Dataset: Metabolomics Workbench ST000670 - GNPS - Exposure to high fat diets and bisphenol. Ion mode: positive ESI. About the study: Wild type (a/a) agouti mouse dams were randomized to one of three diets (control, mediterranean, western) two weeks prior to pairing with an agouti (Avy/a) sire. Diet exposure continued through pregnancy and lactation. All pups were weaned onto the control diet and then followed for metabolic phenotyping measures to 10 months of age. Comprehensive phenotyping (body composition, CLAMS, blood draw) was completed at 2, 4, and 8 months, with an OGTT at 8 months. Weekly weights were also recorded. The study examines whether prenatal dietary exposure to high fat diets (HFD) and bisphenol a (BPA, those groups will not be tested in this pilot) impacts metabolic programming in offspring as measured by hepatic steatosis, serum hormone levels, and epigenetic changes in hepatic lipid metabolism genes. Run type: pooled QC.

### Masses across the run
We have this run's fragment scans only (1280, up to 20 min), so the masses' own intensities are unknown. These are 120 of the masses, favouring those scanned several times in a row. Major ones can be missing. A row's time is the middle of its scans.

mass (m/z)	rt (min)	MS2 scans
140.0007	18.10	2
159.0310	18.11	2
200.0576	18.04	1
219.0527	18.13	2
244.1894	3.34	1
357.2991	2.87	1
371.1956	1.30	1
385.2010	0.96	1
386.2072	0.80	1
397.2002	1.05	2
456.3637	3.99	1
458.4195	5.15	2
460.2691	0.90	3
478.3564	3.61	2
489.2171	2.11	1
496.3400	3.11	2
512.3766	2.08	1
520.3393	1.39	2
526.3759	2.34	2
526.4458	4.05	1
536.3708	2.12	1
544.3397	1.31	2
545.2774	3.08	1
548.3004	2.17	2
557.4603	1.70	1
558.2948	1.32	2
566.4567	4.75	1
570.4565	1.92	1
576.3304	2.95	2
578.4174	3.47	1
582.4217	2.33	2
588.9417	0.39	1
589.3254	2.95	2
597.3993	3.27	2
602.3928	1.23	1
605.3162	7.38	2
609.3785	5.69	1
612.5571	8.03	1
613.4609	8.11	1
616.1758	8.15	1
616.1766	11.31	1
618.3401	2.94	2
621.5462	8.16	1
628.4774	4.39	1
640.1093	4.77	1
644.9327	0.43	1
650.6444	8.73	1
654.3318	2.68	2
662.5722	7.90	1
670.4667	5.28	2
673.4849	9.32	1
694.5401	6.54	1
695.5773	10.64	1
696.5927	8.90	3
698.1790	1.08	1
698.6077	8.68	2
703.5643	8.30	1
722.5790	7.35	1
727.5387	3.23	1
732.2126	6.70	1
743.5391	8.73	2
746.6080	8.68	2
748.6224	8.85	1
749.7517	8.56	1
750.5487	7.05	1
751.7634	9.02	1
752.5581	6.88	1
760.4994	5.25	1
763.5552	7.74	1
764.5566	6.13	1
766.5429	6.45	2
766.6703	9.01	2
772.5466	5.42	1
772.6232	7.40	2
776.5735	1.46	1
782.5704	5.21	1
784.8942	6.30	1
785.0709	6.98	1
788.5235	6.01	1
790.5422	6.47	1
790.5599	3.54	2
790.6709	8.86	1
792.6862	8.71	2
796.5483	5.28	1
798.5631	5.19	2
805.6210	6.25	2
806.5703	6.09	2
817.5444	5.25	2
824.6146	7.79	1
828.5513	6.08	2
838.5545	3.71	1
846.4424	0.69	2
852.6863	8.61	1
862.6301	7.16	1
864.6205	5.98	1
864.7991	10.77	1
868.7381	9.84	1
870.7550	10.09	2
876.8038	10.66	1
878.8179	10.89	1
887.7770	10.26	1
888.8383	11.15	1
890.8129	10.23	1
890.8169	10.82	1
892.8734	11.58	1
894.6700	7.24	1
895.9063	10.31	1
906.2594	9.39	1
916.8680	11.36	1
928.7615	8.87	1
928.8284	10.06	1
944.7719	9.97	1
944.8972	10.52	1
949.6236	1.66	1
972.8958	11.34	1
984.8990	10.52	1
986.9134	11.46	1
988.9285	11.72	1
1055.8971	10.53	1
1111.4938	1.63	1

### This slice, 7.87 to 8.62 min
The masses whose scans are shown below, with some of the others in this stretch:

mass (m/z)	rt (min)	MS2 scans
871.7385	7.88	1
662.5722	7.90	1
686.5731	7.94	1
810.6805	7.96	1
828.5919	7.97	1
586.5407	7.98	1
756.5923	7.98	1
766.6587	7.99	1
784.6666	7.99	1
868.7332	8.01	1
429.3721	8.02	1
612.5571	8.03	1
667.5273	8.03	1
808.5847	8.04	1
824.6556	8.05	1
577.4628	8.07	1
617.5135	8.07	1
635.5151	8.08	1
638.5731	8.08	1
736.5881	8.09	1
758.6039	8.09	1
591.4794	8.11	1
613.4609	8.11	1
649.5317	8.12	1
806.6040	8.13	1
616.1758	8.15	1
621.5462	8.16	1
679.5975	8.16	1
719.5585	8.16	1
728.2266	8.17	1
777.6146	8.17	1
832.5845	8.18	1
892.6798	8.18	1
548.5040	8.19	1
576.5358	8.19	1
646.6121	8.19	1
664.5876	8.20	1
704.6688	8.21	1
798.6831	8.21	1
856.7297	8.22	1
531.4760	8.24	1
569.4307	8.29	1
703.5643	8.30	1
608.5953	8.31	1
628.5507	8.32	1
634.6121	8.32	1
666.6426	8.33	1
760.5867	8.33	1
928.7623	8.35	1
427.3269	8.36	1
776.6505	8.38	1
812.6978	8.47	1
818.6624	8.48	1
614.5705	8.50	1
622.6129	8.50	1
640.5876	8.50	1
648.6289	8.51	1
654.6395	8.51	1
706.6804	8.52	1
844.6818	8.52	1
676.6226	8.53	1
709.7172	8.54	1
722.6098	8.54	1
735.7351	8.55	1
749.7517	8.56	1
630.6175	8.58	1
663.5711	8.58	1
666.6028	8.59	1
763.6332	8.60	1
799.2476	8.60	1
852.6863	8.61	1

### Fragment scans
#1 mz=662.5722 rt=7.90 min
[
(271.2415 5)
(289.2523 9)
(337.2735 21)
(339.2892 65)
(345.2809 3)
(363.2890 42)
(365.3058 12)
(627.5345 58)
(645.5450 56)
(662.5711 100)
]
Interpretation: Level 3: DG 18:1_20:3 | C41H72O5 | [M+NH4]+.
Peak assignments:
662.5711 C41H76NO5+ precursor
645.5450 C41H73O5+
627.5345 C41H71O4+
365.3058 C23H41O3+
363.2890 C23H39O3+
345.2809 C23H37O2+
339.2892 C21H39O3+
337.2735 C21H37O3+
289.2523 C20H33O+
271.2415 C20H31+

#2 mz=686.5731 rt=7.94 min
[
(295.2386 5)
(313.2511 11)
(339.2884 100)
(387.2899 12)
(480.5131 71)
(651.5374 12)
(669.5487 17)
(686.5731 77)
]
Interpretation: Ion formula C43H76NO5+; adduct and structure open. Class: Glycerolipids. A better scan would help confirm this.
Peak assignments:
686.5731 C43H76NO5+ precursor
669.5487 C43H73O5+
651.5374 C43H71O4+
480.5131 C32H66NO+
387.2899 C25H39O3+
339.2884 C21H39O3+
313.2511 C22H33O+

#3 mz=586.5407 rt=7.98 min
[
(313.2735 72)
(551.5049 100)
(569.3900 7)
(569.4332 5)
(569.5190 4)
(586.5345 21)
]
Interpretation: Lipid: DG 16:0_16:0 (C35H68O5, [M+NH4]+).
Peak assignments:
586.5345 C35H72NO5+ precursor
551.5049 C35H67O4+
313.2735 C19H37O3+

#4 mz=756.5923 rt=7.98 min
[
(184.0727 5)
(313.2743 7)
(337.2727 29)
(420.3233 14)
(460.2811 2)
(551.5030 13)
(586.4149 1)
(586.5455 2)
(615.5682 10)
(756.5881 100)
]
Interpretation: Ion formula C43H83NO7P+; adduct and structure open. Class: Glycerophospholipids.
Peak assignments:
756.5881 C43H83NO7P+ precursor
615.5682 C41H75O3+
551.5030 C35H67O4+
460.2811 C23H43NO6P+
420.3233 C22H47NO4P+
337.2727 C21H37O3+
313.2743 C19H37O3+
184.0727 C5H15NO4P+

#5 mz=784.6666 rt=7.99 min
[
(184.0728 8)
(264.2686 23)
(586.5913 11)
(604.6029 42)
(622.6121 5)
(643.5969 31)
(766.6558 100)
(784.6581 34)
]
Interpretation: Ion C46H90NO8+, likely [M+H]+ of C46H89NO8; structure open. Class: Sphingolipids.
Peak assignments:
784.6581 C46H90NO8+ precursor
766.6558 C46H88NO7+
622.6121 C40H80NO3+
604.6029 C40H78NO2+
586.5913 C40H76NO+
264.2686 C18H34N+

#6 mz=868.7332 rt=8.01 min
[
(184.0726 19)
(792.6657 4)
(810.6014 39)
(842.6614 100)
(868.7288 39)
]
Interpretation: Ion formula probably C55H98NO6+. A better scan would help confirm this.

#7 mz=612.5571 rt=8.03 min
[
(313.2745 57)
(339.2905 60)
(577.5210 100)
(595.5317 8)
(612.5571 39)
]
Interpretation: Level 3: DG 16:0_18:1 | C37H70O5 | [M+NH4]+. Chain lengths come from the fragments; sn-positions and double-bond positions are open.
Peak assignments:
612.5571 C37H74NO5+ precursor
595.5317 C37H71O5+
577.5210 C37H69O4+
339.2905 C21H39O3+
313.2745 C19H37O3+

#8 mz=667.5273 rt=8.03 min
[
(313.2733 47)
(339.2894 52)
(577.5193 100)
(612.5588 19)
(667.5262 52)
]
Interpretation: Ion formula probably C43H71O5+.

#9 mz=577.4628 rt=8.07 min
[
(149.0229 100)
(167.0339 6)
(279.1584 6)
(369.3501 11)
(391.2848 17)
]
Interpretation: Ion formula probably C39H61O3+. This ion alone may not settle the call.
Peak assignments:
369.3501 C27H45+
149.0229 C8H5O3+

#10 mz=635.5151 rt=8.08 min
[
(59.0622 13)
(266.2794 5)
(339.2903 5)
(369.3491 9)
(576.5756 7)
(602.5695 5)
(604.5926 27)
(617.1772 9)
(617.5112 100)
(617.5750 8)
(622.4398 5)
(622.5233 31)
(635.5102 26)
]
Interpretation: Ion formula probably C41H67N2O3+. This ion alone may not settle the call.

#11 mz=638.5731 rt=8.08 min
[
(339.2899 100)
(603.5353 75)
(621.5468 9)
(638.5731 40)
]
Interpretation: Ion C39H76NO5+, likely [M+NH4]+ of C39H72O5; structure open. Class: Glycerolipids.
Peak assignments:
638.5731 C39H76NO5+ precursor
621.5468 C39H73O5+
603.5353 C39H71O4+
339.2899 C21H39O3+

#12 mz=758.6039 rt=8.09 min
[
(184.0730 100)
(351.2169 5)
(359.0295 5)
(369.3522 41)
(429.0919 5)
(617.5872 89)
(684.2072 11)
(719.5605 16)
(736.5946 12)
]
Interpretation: Ion formula C43H85NO7P+; adduct and structure open. Class: Glycerophospholipids.
Peak assignments:
617.5872 C41H77O3+
369.3522 C27H45+
184.0730 C5H15NO4P+

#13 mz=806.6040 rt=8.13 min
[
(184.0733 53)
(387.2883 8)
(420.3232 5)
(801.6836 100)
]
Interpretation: The ion is best explained as C47H85NO7P+.
Peak assignments:
420.3232 C22H47NO4P+
387.2883 C25H39O3+
184.0733 C5H15NO4P+

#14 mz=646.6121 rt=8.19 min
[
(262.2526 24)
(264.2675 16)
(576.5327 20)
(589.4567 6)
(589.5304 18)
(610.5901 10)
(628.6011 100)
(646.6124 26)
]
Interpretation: Ion C42H80NO3+, likely [M+H]+ of C42H79NO3; structure open. Class: Sphingolipids.
Peak assignments:
646.6124 C42H80NO3+ precursor
628.6011 C42H78NO2+
610.5901 C42H76NO+
576.5327 C37H70NO3+
264.2675 C18H34N+
262.2526 C18H32N+

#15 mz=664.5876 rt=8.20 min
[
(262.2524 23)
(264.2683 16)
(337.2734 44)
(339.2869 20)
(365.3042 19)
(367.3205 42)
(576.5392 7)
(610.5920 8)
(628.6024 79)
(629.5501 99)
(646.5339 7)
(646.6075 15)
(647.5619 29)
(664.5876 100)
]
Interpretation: Ion formula C41H78NO5+; adduct and structure open. Class: Glycerolipids.
Peak assignments:
664.5876 C41H78NO5+ precursor
647.5619 C41H75O5+
629.5501 C41H73O4+
576.5392 C37H70NO3+
367.3205 C23H43O3+
365.3042 C23H41O3+
337.2734 C21H37O3+
264.2683 C18H34N+
262.2524 C18H32N+

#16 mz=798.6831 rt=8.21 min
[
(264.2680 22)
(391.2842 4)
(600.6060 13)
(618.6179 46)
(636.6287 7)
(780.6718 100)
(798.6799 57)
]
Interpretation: Ion C47H92NO8+, likely [M+H]+ of C47H91NO8; structure open. Class: Sphingolipids.
Peak assignments:
798.6799 C47H92NO8+ precursor
780.6718 C47H90NO7+
636.6287 C41H82NO3+
618.6179 C41H80NO2+
600.6060 C41H78NO+
391.2842 C24H39O4+
264.2680 C18H34N+

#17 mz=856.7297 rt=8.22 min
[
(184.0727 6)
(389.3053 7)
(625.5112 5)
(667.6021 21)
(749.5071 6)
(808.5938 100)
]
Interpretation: Ion formula probably C49H99N3O6P+. This ion alone may not settle the call. Some main peaks are unassigned, so the spectrum may be mixed.

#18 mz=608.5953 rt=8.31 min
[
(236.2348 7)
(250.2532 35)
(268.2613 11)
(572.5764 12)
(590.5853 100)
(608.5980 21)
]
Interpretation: Ion C39H78NO3+, likely [M+H]+ of C39H77NO3; structure open. Class: Sphingolipids.
Peak assignments:
608.5980 C39H78NO3+ precursor
590.5853 C39H76NO2+
572.5764 C39H74NO+
250.2532 C17H32N+

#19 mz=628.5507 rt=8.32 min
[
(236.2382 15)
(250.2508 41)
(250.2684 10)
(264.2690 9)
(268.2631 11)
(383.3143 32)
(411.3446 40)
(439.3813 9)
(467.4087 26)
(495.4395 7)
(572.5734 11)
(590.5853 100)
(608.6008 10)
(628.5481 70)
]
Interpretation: triacylglycerol; TG 34:0; C37H70O6; [M+NH4]+.
Peak assignments:
628.5481 C37H74NO6+ precursor
495.4395 C31H59O4+
467.4087 C29H55O4+
439.3813 C27H51O4+
411.3446 C25H47O4+
383.3143 C23H43O4+
268.2631 C17H34NO+
264.2690 C18H34N+
236.2382 C16H30N+

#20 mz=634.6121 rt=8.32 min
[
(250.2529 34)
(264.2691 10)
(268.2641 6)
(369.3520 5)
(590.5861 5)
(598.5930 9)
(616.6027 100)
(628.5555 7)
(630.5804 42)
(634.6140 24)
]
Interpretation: Ion C41H80NO3+, likely [M+H]+ of C41H79NO3; structure open. Class: Sphingolipids.
Peak assignments:
634.6140 C41H80NO3+ precursor
616.6027 C41H78NO2+
598.5930 C41H76NO+
590.5861 C39H76NO2+
268.2641 C17H34NO+
264.2691 C18H34N+
250.2529 C17H32N+

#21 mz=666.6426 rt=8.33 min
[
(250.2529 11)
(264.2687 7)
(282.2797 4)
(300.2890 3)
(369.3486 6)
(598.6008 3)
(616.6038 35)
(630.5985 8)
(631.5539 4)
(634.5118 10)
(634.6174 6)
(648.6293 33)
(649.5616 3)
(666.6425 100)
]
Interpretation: Ion formula probably C42H84NO4+.
Peak assignments:
666.6425 C42H84NO4+ precursor
648.6293 C42H82NO3+
634.6174 C41H80NO3+
630.5985 C42H78O3+•
616.6038 C41H78NO2+
300.2890 C18H38NO2+
282.2797 C18H36NO+
264.2687 C18H34N+
250.2529 C17H32N+

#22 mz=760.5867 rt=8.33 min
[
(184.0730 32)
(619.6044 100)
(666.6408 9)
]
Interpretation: Ion C42H83NO8P+, likely [M+H]+ of C42H82NO8P; structure open. Class: Glycerophospholipids.
Peak assignments:
619.6044 C41H79O3+
184.0730 C5H15NO4P+

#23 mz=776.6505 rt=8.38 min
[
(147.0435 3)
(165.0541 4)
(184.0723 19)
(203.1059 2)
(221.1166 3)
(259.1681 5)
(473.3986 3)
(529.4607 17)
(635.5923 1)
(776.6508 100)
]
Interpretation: ether phosphatidylcholine; PC O-36:0; C44H90NO7P; [M+H]+.
Peak assignments:
776.6508 C44H91NO7P+ precursor
259.1681 C17H23O2+
221.1166 C13H17O3+
203.1059 C13H15O2+
184.0723 C5H15NO4P+
165.0541 C9H9O3+
147.0435 C9H7O2+

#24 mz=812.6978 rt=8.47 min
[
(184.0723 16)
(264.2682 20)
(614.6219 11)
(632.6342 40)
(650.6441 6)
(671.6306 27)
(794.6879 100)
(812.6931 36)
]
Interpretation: Ion C48H94NO8+, likely [M+H]+ of C48H93NO8; structure open. Class: Sphingolipids.
Peak assignments:
812.6931 C48H94NO8+ precursor
794.6879 C48H92NO7+
671.6306 C45H83O3+
650.6441 C42H84NO3+
632.6342 C42H82NO2+
614.6219 C42H80NO+
264.2682 C18H34N+

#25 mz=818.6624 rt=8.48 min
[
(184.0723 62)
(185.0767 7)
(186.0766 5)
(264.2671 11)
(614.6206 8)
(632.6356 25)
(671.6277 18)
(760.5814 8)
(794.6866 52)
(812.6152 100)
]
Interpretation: Fragments are those of a phosphatidylcholine. Mass fits PC 38:0, C46H92NO8P, as [M+H]+.
Peak assignments:
760.5814 C42H83NO8P+
632.6356 C42H82NO2+
614.6206 C42H80NO+
264.2671 C18H34N+
184.0723 C5H15NO4P+

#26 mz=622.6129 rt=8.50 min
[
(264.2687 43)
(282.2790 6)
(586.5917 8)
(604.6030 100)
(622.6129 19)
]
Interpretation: Lipid: Cer 18:1;O2/22:0 (C40H79NO3, [M+H]+).
Peak assignments:
622.6129 C40H80NO3+ precursor
604.6030 C40H78NO2+
586.5917 C40H76NO+
282.2790 C18H36NO+
264.2687 C18H34N+

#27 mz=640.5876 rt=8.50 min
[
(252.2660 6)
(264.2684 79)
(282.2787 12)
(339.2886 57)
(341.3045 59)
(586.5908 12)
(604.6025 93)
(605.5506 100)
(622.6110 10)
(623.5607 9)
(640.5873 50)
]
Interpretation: Ion formula C39H78NO5+; adduct and structure open. Class: Glycerolipids.
Peak assignments:
640.5873 C39H78NO5+ precursor
623.5607 C39H75O5+
605.5506 C39H73O4+
341.3045 C21H41O3+
339.2886 C21H39O3+
282.2787 C18H36NO+
264.2684 C18H34N+

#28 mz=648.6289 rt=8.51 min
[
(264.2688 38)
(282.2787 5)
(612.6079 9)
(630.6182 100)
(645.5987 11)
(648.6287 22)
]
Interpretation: Fragments are those of a ceramide. Mass fits Cer 18:1;O2/24:1, C42H81NO3, as [M+H]+. Double-bond positions are not determined.
Peak assignments:
648.6287 C42H82NO3+ precursor
630.6182 C42H80NO2+
612.6079 C42H78NO+
282.2787 C18H36NO+
264.2688 C18H34N+

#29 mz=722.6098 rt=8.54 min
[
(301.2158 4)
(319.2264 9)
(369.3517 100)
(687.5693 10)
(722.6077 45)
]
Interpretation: Ion formula C47H80NO4+; adduct and structure open. Class: Steroids and steroid derivatives.
Peak assignments:
722.6077 C47H80NO4+ precursor
687.5693 C47H75O3+
369.3517 C27H45+
319.2264 C20H31O3+
301.2158 C20H29O2+

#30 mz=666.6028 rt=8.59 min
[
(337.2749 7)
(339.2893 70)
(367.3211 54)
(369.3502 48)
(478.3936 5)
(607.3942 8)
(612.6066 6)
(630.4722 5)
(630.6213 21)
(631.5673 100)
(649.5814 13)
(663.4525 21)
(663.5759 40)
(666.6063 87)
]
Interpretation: Ion formula C41H80NO5+; adduct and structure open. Class: Glycerolipids.
Peak assignments:
666.6063 C41H80NO5+ precursor
649.5814 C41H77O5+
631.5673 C41H75O4+
367.3211 C23H43O3+
339.2893 C21H39O3+
337.2749 C21H37O3+

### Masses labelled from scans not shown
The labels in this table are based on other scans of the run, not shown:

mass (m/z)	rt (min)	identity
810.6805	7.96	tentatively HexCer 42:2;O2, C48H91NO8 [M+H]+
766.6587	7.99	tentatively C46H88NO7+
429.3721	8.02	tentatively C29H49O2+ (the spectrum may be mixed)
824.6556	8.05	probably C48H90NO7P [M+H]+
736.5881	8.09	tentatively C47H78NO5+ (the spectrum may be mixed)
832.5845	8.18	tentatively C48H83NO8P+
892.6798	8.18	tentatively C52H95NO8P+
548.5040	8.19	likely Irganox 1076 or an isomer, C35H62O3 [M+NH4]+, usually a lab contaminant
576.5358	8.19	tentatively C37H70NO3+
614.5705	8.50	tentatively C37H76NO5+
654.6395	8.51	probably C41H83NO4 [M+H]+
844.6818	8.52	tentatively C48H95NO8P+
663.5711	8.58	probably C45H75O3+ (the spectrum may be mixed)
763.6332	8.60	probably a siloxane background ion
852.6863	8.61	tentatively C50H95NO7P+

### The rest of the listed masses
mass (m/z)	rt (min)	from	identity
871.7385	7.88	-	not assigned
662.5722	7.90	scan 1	DG 18:1_20:3, C41H72O5 [M+NH4]+
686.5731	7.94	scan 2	probably C43H76NO5+
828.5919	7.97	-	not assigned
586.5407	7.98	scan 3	DG 16:0_16:0, C35H68O5 [M+NH4]+
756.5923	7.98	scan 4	C43H83NO7P+
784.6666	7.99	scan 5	probably C46H89NO8 [M+H]+
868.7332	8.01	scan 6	tentatively C55H98NO6+
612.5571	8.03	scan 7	DG 16:0_18:1, C37H70O5 [M+NH4]+
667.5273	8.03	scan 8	tentatively C43H71O5+
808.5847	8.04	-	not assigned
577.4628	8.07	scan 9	tentatively C39H61O3+
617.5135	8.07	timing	probably [M+Na]+ of the molecule that gives 612.5571 (DG 16:0_18:1)
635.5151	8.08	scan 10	tentatively C41H67N2O3+
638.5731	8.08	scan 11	probably C39H72O5 [M+NH4]+
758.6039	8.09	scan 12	C43H85NO7P+
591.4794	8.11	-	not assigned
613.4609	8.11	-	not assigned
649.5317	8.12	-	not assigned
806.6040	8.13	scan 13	C47H85NO7P+
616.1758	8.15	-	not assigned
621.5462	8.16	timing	probably [M+H]+ of the molecule that gives 638.5731 (C39H72O5)
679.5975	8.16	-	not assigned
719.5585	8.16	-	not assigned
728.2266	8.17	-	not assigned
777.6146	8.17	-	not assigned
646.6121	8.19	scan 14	probably C42H79NO3 [M+H]+
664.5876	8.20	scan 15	C41H78NO5+
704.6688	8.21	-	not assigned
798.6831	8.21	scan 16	probably C47H91NO8 [M+H]+
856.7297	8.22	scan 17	tentatively C49H99N3O6P+ (the spectrum may be mixed)
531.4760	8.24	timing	probably [M+H]+ of the molecule that gives 548.5040 (likely Irganox 1076 or an isomer), usually a lab contaminant
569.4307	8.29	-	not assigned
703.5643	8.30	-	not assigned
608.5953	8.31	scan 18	probably C39H77NO3 [M+H]+
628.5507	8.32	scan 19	TG 34:0, C37H70O6 [M+NH4]+
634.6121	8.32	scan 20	probably C41H79NO3 [M+H]+
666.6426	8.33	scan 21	tentatively C42H84NO4+
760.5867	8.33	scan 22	probably C42H82NO8P [M+H]+
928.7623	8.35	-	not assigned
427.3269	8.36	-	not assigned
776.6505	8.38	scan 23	PC O-36:0, C44H90NO7P [M+H]+
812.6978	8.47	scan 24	probably C48H93NO8 [M+H]+
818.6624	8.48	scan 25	PC 38:0, C46H92NO8P [M+H]+
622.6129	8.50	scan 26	Cer 18:1;O2/22:0, C40H79NO3 [M+H]+
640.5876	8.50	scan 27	C39H78NO5+
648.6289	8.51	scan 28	Cer 18:1;O2/24:1, C42H81NO3 [M+H]+
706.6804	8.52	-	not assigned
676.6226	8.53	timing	probably [M+Na]+ of the molecule that gives 654.6395 (C41H83NO4)
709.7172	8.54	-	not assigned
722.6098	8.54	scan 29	C47H80NO4+
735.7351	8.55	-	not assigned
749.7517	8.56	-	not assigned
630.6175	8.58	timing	probably [M+H-H2O]+ of the molecule that gives 648.6289 (Cer 18:1;O2/24:1)
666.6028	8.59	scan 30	C41H80NO5+
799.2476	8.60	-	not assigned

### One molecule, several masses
- At 8.03 min, 2 masses probably come from one molecule, DG 16:0_18:1 (C37H70O5): 612.5571 [M+NH4]+ and 617.5135 [M+Na]+.
- At 8.08 min, 2 masses probably come from one molecule, C39H72O5: 638.5731 [M+NH4]+ and 621.5462 [M+H]+.
- At 8.19 min, 2 masses probably come from one molecule, likely Irganox 1076 or an isomer (C35H62O3), usually a lab contaminant: 548.5040 [M+NH4]+ and 531.4760 [M+H]+.
- At 8.51 min, 2 masses probably come from one molecule, Cer 18:1;O2/24:1 (C42H81NO3): 648.6289 [M+H]+ and 630.6175 [M+H-H2O]+.
- At 8.51 min, 2 masses probably come from one molecule, C41H83NO4: 654.6395 [M+H]+ and 676.6226 [M+Na]+.